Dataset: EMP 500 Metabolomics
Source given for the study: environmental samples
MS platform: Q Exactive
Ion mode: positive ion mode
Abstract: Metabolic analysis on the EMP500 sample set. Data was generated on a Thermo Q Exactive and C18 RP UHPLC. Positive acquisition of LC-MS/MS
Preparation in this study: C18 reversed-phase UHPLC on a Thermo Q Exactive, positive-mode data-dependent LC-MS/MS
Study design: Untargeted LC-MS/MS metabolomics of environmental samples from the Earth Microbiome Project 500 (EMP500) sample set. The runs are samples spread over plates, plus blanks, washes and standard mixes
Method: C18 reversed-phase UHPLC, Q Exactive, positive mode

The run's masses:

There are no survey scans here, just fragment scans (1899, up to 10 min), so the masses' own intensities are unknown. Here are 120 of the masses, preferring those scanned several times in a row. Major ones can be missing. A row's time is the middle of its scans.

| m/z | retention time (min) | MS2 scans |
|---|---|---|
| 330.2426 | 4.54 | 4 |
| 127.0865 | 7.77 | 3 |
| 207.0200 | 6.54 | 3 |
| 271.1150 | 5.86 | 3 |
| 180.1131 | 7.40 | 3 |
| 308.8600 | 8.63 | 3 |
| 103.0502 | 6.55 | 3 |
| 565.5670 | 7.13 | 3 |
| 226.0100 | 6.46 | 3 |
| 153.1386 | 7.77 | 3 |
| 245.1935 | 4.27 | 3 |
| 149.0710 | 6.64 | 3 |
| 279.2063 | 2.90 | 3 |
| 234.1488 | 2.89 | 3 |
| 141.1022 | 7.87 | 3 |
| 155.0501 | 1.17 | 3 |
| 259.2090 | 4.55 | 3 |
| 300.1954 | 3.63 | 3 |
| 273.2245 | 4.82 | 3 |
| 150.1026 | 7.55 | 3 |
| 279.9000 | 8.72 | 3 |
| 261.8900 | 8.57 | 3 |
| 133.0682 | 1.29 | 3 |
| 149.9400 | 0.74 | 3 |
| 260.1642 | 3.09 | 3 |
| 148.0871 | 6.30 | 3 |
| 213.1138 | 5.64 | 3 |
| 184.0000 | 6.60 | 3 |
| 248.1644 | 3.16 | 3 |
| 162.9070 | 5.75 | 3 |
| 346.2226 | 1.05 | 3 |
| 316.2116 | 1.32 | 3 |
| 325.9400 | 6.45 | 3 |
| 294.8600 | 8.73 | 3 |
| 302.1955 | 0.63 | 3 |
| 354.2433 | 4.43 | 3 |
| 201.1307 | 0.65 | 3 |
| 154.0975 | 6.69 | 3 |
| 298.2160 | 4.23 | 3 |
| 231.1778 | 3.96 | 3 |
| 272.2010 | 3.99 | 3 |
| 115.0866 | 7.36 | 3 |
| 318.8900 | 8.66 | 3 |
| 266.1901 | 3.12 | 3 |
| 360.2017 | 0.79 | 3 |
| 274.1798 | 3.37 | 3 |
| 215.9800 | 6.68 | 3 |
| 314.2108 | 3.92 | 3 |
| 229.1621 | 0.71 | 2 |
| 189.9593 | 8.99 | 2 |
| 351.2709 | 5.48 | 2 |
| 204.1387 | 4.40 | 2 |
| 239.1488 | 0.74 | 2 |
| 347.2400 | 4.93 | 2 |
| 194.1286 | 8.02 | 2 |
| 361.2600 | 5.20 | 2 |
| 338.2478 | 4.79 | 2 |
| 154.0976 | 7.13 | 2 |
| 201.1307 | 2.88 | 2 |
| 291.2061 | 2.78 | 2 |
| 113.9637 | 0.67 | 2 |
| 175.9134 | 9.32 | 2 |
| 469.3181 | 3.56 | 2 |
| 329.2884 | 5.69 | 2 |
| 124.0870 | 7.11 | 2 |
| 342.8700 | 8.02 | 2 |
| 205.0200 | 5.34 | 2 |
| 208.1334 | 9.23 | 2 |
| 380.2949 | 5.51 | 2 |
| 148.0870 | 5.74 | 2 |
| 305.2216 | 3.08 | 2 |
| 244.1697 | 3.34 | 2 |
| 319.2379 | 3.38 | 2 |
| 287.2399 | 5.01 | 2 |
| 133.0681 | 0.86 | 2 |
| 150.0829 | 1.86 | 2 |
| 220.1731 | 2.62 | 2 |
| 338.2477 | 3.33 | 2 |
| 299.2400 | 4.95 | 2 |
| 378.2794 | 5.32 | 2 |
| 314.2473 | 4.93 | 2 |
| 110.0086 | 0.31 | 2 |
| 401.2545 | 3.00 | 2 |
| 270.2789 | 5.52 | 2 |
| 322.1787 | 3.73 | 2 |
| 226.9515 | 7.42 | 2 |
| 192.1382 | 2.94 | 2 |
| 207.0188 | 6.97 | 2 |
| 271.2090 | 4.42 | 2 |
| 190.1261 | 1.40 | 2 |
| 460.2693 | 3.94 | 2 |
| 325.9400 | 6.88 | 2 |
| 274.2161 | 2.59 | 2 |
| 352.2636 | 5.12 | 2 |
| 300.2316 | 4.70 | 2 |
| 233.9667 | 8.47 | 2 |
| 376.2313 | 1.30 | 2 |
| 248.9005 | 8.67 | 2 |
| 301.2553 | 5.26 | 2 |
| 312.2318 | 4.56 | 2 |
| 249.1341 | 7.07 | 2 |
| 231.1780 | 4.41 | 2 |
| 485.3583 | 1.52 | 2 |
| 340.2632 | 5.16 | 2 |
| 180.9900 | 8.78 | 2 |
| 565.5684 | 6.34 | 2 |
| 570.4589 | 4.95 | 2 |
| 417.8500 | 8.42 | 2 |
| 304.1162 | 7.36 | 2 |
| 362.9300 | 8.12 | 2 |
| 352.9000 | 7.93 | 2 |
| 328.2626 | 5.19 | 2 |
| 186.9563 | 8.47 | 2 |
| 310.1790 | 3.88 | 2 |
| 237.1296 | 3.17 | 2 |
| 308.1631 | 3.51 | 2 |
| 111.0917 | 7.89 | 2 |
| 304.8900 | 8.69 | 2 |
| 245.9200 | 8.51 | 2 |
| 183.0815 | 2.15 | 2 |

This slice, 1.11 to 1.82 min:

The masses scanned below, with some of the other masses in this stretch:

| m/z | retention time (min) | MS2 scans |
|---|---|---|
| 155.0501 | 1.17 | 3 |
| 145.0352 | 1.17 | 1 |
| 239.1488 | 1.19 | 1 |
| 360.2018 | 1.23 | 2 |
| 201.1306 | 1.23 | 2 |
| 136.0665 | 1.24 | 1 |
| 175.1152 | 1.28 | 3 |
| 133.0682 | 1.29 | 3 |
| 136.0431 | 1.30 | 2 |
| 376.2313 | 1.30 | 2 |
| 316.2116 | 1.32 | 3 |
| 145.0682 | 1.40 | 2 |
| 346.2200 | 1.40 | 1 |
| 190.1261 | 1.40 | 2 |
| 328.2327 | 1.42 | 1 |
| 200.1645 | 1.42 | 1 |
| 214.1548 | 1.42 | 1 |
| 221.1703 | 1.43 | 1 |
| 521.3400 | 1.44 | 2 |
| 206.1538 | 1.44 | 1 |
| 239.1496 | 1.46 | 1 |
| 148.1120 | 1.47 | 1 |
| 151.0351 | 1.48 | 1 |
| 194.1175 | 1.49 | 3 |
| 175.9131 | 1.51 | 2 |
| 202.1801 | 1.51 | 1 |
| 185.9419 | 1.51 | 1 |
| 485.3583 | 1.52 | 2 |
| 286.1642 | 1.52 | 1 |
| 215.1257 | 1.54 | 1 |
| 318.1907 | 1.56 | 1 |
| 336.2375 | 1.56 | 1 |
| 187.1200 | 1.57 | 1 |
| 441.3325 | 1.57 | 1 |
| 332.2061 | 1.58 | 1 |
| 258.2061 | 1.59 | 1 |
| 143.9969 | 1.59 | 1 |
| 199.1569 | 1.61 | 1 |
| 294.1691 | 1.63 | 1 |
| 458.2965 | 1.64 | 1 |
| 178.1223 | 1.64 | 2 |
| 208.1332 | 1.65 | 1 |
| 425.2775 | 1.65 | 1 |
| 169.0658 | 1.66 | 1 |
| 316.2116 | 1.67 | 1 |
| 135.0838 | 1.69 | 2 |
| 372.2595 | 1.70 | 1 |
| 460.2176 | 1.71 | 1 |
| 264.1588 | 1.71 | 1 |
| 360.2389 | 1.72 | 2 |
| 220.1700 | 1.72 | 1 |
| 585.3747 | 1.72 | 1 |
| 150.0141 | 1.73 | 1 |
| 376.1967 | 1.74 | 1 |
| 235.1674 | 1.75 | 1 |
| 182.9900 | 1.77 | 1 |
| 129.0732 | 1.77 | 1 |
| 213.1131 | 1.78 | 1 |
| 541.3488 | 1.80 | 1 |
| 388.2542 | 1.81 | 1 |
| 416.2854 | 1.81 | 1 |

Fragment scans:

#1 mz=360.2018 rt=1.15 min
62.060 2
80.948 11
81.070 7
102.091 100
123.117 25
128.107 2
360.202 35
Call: Likely formula C17H29NO7 ([M+H]+, ion C17H30NO7+).
Peak assignments: 81.070 C6H9+; 102.091 C5H12NO+; 123.117 C9H15+; 360.202 C17H30NO7+ (precursor)
Ranked candidates for C17H29NO7 [M+H]+: 0.13 CC1(C)CC(OC(=O)CC(CC(=O)O)C(=O)O)CC(C)(C)N1CCO (in silico); 0.87 other

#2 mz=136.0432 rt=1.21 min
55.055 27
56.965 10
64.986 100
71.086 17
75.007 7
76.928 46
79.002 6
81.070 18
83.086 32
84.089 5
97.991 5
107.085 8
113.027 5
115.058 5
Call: Low-mass fragments fit 55.055 C4H7+. No confident formula. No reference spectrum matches.

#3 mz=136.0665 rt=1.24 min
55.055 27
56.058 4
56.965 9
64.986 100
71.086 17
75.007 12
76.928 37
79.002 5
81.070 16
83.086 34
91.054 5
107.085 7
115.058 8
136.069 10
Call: Low-mass fragments fit 71.086 C5H11+. No confident formula. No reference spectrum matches.

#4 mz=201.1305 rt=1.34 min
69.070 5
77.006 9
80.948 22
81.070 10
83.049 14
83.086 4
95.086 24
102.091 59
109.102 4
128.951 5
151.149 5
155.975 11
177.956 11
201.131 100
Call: Likely formula C11H20OS ([M+H]+, ion C11H21OS+).

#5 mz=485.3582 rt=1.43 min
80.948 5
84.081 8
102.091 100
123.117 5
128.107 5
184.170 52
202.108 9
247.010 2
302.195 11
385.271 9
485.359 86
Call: Likely formula C26H48N2O6 ([M+H]+, ion C26H49N2O6+).
Peak assignments: 84.081 C5H10N+; 102.091 C5H12NO+; 123.117 C9H15+; 128.107 C7H14NO+; 184.170 C11H22NO+; 202.108 C9H16NO4+; 302.195 C15H28NO5+; 385.271 C20H37N2O5+; 485.359 C26H49N2O6+ (precursor)
Ranked candidates for C26H48N2O6 [M+H]+: 0.49 CC1(C)CC(OC(=O)CCC(=O)OC2CC(C)(C)N(CCO)C(C)(C)C2)CC(C)(C)N1CCO; 0.05 CCON1C(C)(C)CC(OC(=O)CCC(=O)OC2CC(C)(C)N(OCC)C(C)(C)C2)CC1(C)C; 0.46 other

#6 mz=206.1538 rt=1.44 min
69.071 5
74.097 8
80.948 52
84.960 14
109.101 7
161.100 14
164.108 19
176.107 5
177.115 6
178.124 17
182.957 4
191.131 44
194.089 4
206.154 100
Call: Likely formula C13H19NO ([M+H]+, ion C13H20NO+).
Peak assignments: 69.071 C5H9+; 74.097 C4H12N+; 109.101 C8H13+ loss of C5H7NO; 164.108 C10H14NO+ loss of C3H6; 176.107 C11H14NO+ loss of C2H6; 178.124 C11H16NO+ loss of C2H4; 191.131 C12H17NO+•; 206.154 C13H20NO+ (precursor)

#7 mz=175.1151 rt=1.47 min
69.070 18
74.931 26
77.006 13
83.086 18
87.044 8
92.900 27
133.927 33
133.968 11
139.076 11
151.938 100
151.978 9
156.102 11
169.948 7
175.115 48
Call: Ion formula probably C9H19OS+. Much of the strong signal is not assigned to this ion.

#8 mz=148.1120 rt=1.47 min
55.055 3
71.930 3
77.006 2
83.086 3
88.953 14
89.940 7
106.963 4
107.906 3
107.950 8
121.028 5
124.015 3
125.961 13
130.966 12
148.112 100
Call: Ion formula probably C10H14N+. This ion alone may not settle the call.

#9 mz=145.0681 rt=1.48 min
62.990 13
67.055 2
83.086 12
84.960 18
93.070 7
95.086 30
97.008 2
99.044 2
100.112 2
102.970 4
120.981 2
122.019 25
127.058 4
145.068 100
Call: The ion is C7H13OS+.
Peak assignments: 62.990 CH3OS+ loss of C6H10; 67.055 C5H7+ loss of C2H6OS; 83.086 C6H11+ loss of CH2OS; 93.070 C7H9+; 95.086 C7H11+ loss of H2OS; 127.058 C7H11S+ loss of H2O; 145.068 C7H13OS+ (precursor)

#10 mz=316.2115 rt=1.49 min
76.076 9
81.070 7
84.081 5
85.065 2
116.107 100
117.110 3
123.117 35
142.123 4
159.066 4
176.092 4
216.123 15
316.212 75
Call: Likely formula C16H29NO5 ([M+H]+, ion C16H30NO5+).
Peak assignments: 76.076 C3H10NO+; 81.070 C6H9+; 84.081 C5H10N+; 116.107 C6H14NO+; 123.117 C9H15+; 216.123 C10H18NO4+; 316.212 C16H30NO5+ (precursor)
Ranked candidates for C16H29NO5 [M+H]+: 0.07 CCCON1C(C)(C)CC(OC(=O)CCC(=O)O)CC1(C)C; 0.06 COCCN1C(C)(C)CC(OC(=O)CCC(=O)O)CC1(C)C (in silico); 0.87 other

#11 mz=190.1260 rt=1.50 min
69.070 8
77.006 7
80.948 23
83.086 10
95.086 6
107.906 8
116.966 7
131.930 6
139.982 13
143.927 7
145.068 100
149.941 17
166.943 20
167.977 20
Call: Ion formula probably C9H20NOS+.
Peak assignments: 69.070 C5H9+; 77.006 C2H5OS+; 83.086 C6H11+; 95.086 C7H11+; 145.068 C7H13OS+ loss of C2H7N

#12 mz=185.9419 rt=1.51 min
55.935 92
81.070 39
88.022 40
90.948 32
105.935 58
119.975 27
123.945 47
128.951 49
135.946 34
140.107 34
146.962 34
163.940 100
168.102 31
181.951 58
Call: Reads as inorganic or metal-containing ion.

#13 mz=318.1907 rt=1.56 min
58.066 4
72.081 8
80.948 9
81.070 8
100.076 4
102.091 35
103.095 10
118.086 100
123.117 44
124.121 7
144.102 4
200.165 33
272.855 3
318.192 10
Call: The ion is C15H28NO6+.
Peak assignments: 72.081 C4H10N+; 81.070 C6H9+; 100.076 C5H10NO+; 102.091 C5H12NO+; 118.086 C5H12NO2+; 123.117 C9H15+; 200.165 C11H22NO2+; 318.192 C15H28NO6+ (precursor)

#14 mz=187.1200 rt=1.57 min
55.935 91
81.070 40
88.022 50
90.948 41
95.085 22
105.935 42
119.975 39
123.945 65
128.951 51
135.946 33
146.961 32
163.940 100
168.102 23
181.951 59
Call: Low-mass fragments fit 95.085 C7H11+, 81.070 C6H9+. No confident formula. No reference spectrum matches.

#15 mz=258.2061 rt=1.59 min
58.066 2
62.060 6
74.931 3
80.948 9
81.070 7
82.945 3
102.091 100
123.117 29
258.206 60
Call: Likely formula C14H27NO3 ([M+H]+, ion C14H28NO3+).
Peak assignments: 62.060 C2H8NO+; 81.070 C6H9+; 102.091 C5H12NO+; 123.117 C9H15+; 258.206 C14H28NO3+ (precursor)
Ranked candidates for C14H27NO3 [M+H]+: 0.06 CCC(=O)OC1CC(C)(C)N(CCO)C(C)(C)C1 (in silico); 0.06 CCOC(=O)C1CC(C)(C)N(CCO)C(C)(C)C1; 0.88 other

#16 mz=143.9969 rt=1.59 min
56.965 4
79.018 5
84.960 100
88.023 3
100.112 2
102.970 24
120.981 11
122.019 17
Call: Reads as inorganic or metal-containing ion.

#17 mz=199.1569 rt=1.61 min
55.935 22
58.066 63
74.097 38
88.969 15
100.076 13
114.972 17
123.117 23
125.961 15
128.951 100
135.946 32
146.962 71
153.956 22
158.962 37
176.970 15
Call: Low-mass fragments fit 123.117 C9H15+, 74.097 C4H12N+, 58.066 C3H8N+. No confident formula. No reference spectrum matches.

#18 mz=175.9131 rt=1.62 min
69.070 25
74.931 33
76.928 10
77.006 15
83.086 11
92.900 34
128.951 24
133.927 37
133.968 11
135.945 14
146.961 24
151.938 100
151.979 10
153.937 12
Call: Reads as inorganic or metal-containing ion.

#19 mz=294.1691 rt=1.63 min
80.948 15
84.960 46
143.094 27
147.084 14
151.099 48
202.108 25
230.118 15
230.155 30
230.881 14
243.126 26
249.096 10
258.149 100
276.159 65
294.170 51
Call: The ion is C14H25NNaO4+. This ion alone may not settle the call.
Peak assignments: 151.099 C9H13NO+•; 202.108 C9H16NO4+ loss of C5H9Na; 276.159 C14H23NNaO3+ loss of H2O; 294.170 C14H25NNaO4+ (precursor)

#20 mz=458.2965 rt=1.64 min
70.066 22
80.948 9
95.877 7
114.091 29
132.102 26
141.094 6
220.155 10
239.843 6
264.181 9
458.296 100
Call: Likely formula C20H43NO10 ([M+H]+, ion C20H44NO10+).
Peak assignments: 70.066 C4H8N+; 114.091 C6H12NO+; 132.102 C6H14NO2+; 220.155 C10H22NO4+; 264.181 C12H26NO5+; 458.296 C20H44NO10+ (precursor)
Ranked candidates for C20H43NO10 [M+H]+: 0.34 OCCOCCOCCOCCNCCOCCOCCOCCOCCOCCO; 0.16 OCCOCCOCCOCCOCCNCCOCCOCCOCCOCCO; 0.50 other

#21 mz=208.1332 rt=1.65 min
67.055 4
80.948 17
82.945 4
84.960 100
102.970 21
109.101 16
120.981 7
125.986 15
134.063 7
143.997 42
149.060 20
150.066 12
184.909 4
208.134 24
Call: Ion formula probably C12H18NO2+. Much of the strong signal is not assigned to this ion.

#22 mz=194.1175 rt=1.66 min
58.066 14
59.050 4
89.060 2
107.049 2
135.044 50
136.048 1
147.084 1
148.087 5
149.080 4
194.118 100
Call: Likely formula C11H16NO2 ([M]+, ion C11H16NO2+).
Peak assignments: 58.066 C3H8N+; 59.050 C3H7O+; 107.049 C7H7O+ loss of C4H9NO; 135.044 C8H7O2+ loss of C3H9N; 194.118 C11H16NO2+ (precursor)
Ranked candidates for C11H16NO2 [M]+: 0.57 (4-carboxyphenyl)methyl-trimethylazanium, C[N+](C)(C)Cc1ccc(C(=O)O)cc1; 0.06 (3-carboxyphenyl)methyl-trimethylazanium, C[N+](C)(C)Cc1cccc(C(=O)O)c1; 0.37 other

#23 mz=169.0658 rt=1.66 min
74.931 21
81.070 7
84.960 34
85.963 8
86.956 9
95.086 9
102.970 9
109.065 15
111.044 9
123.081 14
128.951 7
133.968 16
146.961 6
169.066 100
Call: Ion formula probably C7H14NaOS+. This ion alone may not settle the call.

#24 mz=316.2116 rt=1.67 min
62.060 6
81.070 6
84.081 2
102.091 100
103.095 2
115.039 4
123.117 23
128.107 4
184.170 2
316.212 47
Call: Likely formula C16H29NO5 ([M+H]+, ion C16H30NO5+). Likely class: Fatty Acyls.
Peak assignments: 62.060 C2H8NO+; 81.070 C6H9+; 102.091 C5H12NO+; 115.039 C5H7O3+; 123.117 C9H15+; 316.212 C16H30NO5+ (precursor)
Ranked candidates for C16H29NO5 [M+H]+: 0.11 COC(=O)CCC(=O)OCCN1C(C)(C)CC(O)CC1(C)C; 0.03 CC1(C)CC(OC(=O)CCCC(=O)O)CC(C)(C)N1CCO (in silico); 0.03 COC(=O)CCC(=O)OC1CC(C)(C)N(CCO)C(C)(C)C1 (in silico); 0.83 other

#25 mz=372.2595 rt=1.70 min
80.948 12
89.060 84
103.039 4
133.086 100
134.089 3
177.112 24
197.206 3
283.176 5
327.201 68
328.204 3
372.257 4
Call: Likely formula C16H34O8 ([M+NH4]+, ion C16H38NO8+). Likely class: Organooxygen compounds.
Peak assignments: 89.060 C4H9O2+; 133.086 C6H13O3+; 177.112 C8H17O4+; 283.176 C12H27O7+ loss of C4H11NO; 327.201 C14H31O8+ loss of C2H7N; 372.257 C16H38NO8+ (precursor)

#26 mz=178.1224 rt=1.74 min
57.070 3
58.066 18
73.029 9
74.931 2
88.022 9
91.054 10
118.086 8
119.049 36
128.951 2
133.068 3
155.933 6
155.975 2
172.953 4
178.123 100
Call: The ion is C11H16NO+.
Peak assignments: 57.070 C4H9+; 58.066 C3H8N+; 91.054 C7H7+ loss of C4H9NO; 119.049 C8H7O+ loss of C3H9N; 178.123 C11H16NO+ (precursor)
Ranked candidates for C11H16NO [M]+: 0.22 trimethyl(phenacyl)azanium, C[N+](C)(C)CC(=O)c1ccccc1; 0.14 (2-formylphenyl)methyl-trimethylazanium, C[N+](C)(C)Cc1ccccc1C=O; 0.10 (3-formylphenyl)methyl-trimethylazanium, C[N+](C)(C)Cc1cccc(C=O)c1; 0.03 (4-formylphenyl)methyl-trimethylazanium, C[N+](C)(C)Cc1ccc(C=O)cc1; 0.51 other

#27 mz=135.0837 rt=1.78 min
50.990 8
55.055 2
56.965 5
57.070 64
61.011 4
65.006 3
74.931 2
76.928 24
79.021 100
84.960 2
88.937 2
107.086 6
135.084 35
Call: Likely formula C6H14OS ([M+H]+, ion C6H15OS+).
Peak assignments: 50.990 H3OS+ loss of C6H12; 57.070 C4H9+ loss of C2H6OS; 61.011 C2H5S+ loss of C4H10O; 79.021 C2H7OS+ loss of C4H8; 135.084 C6H15OS+ (precursor)

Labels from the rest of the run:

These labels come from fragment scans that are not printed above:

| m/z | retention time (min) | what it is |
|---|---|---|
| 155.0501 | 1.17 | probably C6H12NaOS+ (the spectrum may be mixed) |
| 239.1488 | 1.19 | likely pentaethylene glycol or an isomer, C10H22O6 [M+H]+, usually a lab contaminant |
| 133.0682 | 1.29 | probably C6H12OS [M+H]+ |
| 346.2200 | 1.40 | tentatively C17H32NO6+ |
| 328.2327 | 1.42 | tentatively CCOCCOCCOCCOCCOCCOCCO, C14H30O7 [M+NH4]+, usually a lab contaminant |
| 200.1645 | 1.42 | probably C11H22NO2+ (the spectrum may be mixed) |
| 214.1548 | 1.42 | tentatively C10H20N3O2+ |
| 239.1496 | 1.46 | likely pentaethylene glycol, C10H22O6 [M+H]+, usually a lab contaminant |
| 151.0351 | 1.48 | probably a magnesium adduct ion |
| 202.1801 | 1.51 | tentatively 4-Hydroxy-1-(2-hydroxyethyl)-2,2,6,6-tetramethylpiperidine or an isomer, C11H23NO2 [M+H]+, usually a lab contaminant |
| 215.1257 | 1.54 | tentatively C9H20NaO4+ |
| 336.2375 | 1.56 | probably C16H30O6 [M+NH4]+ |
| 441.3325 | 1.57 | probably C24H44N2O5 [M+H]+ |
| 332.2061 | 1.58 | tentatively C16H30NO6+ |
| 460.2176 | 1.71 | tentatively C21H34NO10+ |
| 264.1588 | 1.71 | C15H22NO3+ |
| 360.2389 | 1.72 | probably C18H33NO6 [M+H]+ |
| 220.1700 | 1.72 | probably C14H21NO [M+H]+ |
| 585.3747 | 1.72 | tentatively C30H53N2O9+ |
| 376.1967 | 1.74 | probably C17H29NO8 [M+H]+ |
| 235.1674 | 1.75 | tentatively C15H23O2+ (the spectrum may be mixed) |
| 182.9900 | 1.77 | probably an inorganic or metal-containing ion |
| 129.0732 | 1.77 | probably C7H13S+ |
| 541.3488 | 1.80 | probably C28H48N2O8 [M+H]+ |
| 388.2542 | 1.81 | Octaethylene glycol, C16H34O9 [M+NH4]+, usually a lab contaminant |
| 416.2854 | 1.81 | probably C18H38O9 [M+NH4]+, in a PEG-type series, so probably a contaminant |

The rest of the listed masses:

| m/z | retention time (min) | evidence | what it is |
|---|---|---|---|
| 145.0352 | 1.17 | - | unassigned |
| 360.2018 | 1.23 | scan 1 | probably C17H29NO7 [M+H]+ |
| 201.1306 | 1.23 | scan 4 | probably C11H20OS [M+H]+ |
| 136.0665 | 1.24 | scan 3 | unassigned |
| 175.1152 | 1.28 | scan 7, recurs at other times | tentatively C9H19OS+ (the spectrum may be mixed) (perhaps background, or a peak's tail) |
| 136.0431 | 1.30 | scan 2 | unassigned |
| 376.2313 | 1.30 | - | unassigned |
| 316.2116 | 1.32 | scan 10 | probably C16H29NO5 [M+H]+ |
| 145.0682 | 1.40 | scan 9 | C7H13OS+ |
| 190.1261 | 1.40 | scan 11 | tentatively C9H20NOS+ |
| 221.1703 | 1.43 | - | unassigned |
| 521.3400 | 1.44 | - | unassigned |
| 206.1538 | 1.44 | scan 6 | probably C13H19NO [M+H]+ |
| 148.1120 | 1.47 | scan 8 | tentatively C10H14N+ |
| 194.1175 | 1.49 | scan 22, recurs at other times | probably C11H16NO2 [M]+ (perhaps background, or a peak's tail) |
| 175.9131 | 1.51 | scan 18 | probably an inorganic or metal-containing ion |
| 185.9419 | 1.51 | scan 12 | probably an inorganic or metal-containing ion |
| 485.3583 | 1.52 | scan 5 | probably C26H48N2O6 [M+H]+ |
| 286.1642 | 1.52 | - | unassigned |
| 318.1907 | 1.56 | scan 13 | C15H28NO6+ |
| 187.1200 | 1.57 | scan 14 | unassigned |
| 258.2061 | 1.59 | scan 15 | probably C14H27NO3 [M+H]+ |
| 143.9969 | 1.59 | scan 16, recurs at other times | probably an inorganic or metal-containing ion (perhaps background, or a peak's tail) |
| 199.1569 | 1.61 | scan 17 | unassigned |
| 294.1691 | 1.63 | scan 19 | probably C14H25NNaO4+ |
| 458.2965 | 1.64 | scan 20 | probably C20H43NO10 [M+H]+ |
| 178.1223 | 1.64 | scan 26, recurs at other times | C11H16NO+ (perhaps background, or a peak's tail) |
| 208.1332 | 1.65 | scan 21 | tentatively C12H18NO2+ (the spectrum may be mixed) |
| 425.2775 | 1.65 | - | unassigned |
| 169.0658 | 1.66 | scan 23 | tentatively C7H14NaOS+ |
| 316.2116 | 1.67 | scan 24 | probably C16H29NO5 [M+H]+ |
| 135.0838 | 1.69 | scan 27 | probably C6H14OS [M+H]+ |
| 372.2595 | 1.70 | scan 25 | probably C16H34O8 [M+NH4]+, in a PEG-type series, so probably a contaminant |
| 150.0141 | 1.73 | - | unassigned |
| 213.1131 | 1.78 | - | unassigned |